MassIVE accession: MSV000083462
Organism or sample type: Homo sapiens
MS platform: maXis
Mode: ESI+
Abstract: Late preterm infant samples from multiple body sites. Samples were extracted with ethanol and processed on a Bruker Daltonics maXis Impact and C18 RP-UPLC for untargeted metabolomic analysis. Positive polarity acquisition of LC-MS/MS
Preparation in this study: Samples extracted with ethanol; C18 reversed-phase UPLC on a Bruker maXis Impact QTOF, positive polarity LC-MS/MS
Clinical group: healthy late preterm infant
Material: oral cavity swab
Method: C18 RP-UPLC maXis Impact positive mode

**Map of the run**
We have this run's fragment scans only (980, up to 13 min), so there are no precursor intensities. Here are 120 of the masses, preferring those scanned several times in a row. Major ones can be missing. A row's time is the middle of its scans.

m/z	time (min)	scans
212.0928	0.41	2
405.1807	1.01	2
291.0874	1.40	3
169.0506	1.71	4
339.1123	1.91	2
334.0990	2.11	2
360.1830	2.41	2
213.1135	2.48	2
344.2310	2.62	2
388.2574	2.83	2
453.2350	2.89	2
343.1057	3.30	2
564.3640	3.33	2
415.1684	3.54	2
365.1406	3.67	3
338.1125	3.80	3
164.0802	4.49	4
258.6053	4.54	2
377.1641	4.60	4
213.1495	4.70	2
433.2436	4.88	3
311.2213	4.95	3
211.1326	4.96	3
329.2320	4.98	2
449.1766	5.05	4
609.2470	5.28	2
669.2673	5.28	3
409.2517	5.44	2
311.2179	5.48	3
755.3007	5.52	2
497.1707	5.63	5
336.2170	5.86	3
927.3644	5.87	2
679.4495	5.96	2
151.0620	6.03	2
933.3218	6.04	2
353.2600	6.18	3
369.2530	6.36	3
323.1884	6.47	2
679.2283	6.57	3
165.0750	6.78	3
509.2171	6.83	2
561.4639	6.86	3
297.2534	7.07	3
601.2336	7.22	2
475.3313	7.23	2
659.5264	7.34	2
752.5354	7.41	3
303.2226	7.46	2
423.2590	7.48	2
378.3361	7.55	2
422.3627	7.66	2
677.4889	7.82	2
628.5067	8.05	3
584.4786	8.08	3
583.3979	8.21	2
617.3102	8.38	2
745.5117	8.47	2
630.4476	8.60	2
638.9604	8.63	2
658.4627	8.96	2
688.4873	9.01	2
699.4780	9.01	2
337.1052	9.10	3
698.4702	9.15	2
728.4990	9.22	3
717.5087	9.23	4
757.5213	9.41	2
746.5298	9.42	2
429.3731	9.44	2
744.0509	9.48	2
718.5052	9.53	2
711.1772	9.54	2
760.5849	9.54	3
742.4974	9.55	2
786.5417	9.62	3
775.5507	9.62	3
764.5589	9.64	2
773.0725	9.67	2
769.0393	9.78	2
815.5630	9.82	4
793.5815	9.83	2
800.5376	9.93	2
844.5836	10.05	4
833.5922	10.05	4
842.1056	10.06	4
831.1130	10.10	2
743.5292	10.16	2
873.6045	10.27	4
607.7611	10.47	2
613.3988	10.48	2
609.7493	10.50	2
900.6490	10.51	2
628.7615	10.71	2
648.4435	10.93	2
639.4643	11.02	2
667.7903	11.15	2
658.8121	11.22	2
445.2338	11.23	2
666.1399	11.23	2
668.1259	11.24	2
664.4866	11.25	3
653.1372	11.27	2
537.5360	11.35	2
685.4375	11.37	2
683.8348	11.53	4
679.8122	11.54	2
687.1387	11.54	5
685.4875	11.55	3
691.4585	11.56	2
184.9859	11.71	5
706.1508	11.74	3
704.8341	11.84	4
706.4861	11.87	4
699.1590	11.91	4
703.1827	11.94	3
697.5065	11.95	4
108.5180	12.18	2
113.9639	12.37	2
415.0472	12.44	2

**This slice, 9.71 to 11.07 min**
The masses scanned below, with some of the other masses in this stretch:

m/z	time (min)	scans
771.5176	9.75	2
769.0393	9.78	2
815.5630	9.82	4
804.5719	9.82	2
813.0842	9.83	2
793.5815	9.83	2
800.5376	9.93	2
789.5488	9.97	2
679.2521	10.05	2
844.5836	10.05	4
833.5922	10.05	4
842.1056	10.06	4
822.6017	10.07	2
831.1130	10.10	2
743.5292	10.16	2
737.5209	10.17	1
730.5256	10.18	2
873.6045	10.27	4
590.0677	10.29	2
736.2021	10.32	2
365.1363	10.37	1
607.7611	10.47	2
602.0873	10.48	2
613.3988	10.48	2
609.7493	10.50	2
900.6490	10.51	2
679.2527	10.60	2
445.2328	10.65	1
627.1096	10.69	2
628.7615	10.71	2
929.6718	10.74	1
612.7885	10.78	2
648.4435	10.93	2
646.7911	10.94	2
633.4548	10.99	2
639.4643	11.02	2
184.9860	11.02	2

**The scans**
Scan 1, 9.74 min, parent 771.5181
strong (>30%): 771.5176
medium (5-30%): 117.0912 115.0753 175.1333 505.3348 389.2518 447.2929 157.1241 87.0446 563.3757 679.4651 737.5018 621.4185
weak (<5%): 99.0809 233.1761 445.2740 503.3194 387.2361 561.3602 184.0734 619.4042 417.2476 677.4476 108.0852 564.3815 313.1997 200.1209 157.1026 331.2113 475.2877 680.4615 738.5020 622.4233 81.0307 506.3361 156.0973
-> Neutral losses: C3H9NO2 to 680.4615. Small ions: 87.0446 C4H7O2+. Formula: undetermined. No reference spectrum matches.

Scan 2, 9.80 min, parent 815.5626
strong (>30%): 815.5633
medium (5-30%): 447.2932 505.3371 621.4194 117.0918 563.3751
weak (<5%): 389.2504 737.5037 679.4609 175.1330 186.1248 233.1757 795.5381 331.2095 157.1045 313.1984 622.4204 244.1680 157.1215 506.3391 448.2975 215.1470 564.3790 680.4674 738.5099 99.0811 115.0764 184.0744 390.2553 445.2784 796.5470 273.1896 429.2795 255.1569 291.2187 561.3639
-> Ion formula probably C46H81NaO8P+. This ion alone may not settle the call. Estimated probability 0.80.
Annotated peaks: m/z 815.5633 C46H81NaO8P+ precursor | m/z 561.3639 C29H54O8P+ | m/z 291.2187 C15H31O5+ | m/z 273.1896 C18H25O2+ | m/z 255.1569 C12H24NaO4+ | m/z 233.1757 C12H25O4+ | m/z 175.1330 C9H19O3+ | m/z 157.1215 C9H17O2+ | m/z 117.0918 C6H13O2+ | m/z 115.0764 C6H11O2+ | m/z 99.0811 C6H11O+

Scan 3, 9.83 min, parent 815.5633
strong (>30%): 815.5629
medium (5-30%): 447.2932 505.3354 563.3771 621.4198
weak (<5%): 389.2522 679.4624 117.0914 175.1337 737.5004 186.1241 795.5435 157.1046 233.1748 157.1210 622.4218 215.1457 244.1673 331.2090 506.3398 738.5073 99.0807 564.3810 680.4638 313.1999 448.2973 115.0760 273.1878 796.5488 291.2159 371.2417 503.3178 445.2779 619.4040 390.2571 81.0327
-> Ion formula probably C46H81NaO8P+. This ion alone may not settle the call. Estimated probability 0.74.
Annotated peaks: m/z 815.5629 C46H81NaO8P+ precursor | m/z 291.2159 C15H31O5+ | m/z 273.1878 C18H25O2+ | m/z 233.1748 C12H25O4+ | m/z 215.1457 C15H19O+ | m/z 175.1337 C9H19O3+ | m/z 117.0914 C6H13O2+ | m/z 115.0760 C6H11O2+ | m/z 99.0807 C6H11O+

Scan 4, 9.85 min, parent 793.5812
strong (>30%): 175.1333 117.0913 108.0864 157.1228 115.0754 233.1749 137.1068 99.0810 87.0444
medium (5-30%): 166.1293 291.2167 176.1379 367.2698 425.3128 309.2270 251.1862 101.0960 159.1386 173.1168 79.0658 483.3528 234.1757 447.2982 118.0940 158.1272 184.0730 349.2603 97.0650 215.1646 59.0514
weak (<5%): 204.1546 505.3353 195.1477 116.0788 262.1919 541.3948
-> Small ions: 87.0444 C4H7O2+, 59.0514 C3H7O+. Formula: undetermined. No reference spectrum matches.

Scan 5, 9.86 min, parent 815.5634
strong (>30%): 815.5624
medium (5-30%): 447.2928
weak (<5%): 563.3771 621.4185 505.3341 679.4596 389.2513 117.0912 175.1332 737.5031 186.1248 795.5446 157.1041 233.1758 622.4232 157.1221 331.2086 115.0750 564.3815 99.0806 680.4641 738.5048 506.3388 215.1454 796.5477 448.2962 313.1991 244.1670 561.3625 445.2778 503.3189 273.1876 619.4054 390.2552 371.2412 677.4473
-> Ion formula probably C46H81NaO8P+. This ion alone may not settle the call. Estimated probability 0.72.
Annotated peaks: m/z 815.5624 C46H81NaO8P+ precursor | m/z 273.1876 C18H25O2+ | m/z 233.1758 C12H25O4+ | m/z 215.1454 C15H19O+ | m/z 175.1332 C9H19O3+ | m/z 157.1221 C9H17O2+ | m/z 117.0912 C6H13O2+ | m/z 115.0750 C6H11O2+ | m/z 99.0806 C6H11O+

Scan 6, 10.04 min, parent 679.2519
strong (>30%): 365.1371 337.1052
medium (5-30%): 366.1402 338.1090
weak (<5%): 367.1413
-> Ranked ion formulas (unconfirmed): C40H39O10+, score 0.12. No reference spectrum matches.

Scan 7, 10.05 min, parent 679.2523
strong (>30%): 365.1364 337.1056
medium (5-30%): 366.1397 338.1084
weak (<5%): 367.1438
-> Ranked ion formulas (unconfirmed): C40H39O10+, score 0.16. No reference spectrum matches.

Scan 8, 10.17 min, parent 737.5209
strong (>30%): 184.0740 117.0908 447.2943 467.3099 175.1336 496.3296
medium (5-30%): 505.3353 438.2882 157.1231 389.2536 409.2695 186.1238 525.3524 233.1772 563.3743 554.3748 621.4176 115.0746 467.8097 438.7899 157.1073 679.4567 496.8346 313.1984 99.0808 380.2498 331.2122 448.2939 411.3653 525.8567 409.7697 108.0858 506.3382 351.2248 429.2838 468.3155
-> Tentatively the lipid SM 36:6;O3 (C41H73N2O7P, [M+H]+). This scan alone may not settle the call. Estimated probability 0.68.
Annotated peaks: m/z 621.4176 C38H58N2O3P+ | m/z 447.2943 C23H44O6P+ | m/z 184.0740 C5H15NO4P+ | m/z 175.1336 C9H19O3+ | m/z 157.1231 C9H17O2+ | m/z 117.0908 C6H13O2+ | m/z 115.0746 C6H11O2+ | m/z 99.0808 C6H11O+

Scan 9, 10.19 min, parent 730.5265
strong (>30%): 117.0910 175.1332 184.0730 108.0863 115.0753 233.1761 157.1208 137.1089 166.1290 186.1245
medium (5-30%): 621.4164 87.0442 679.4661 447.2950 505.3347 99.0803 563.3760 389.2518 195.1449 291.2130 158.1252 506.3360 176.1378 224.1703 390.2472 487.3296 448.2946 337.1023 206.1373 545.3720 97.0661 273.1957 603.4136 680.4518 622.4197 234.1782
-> Small ions: 137.1089 C8H13N2+, 87.0442 C4H7O2+. Formula: undetermined. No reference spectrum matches.

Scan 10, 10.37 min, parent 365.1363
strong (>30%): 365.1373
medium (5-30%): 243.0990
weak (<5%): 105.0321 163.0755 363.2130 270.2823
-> Ion formula probably C20H22NaO5+. Estimated probability 0.89.
Annotated peaks: m/z 365.1373 C20H22NaO5+ precursor | m/z 243.0990 C13H16NaO3+ | m/z 105.0321 C5H6NaO+

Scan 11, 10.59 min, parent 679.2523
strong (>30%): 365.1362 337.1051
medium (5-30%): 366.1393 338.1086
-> Ranked ion formulas (unconfirmed): C40H39O10+, score 0.21. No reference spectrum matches.

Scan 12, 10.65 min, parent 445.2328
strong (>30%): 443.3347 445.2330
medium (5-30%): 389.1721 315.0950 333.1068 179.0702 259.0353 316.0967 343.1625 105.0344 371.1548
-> Ion formula probably C20H39NaO7P+.

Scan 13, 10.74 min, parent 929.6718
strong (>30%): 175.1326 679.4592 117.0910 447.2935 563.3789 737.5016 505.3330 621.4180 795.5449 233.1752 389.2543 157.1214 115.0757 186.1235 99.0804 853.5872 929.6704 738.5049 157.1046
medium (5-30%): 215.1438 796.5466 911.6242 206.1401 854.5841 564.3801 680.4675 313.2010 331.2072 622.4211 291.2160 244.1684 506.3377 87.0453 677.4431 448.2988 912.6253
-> Small ions: 87.0453 C4H7O2+. Formula: undetermined. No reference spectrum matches.

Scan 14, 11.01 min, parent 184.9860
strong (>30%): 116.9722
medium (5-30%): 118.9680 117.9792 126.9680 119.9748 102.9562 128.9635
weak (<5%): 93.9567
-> Reads as inorganic or metal-containing ion. Estimated probability 0.80.

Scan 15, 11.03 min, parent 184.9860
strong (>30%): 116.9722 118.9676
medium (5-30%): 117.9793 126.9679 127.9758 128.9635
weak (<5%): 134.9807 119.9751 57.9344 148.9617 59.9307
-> Reads as inorganic or metal-containing ion. Estimated probability 0.80.

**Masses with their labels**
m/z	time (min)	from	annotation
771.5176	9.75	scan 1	unknown
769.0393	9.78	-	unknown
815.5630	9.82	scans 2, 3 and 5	tentatively C46H81NaO8P+
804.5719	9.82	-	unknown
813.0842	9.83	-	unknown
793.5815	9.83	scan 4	unknown
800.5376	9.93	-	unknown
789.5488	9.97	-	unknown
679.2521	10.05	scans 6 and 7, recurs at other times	unknown (perhaps background, or a peak's tail)
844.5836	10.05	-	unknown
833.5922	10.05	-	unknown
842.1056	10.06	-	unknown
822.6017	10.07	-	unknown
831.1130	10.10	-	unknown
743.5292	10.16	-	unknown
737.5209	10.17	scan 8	tentatively SM 36:6;O3, C41H73N2O7P [M+H]+
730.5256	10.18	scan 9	unknown
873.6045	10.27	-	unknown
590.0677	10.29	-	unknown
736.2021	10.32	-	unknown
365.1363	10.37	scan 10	tentatively C20H22NaO5+
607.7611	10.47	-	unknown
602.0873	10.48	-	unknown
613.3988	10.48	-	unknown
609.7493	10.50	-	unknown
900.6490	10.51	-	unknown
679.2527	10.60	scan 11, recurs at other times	unknown (perhaps background, or a peak's tail)
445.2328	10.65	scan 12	tentatively C20H39NaO7P+
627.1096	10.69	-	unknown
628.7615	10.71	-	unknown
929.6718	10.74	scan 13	unknown
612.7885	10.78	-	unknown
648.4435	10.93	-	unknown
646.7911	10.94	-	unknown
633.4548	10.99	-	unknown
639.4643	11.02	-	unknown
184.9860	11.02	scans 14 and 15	probably an inorganic or metal-containing ion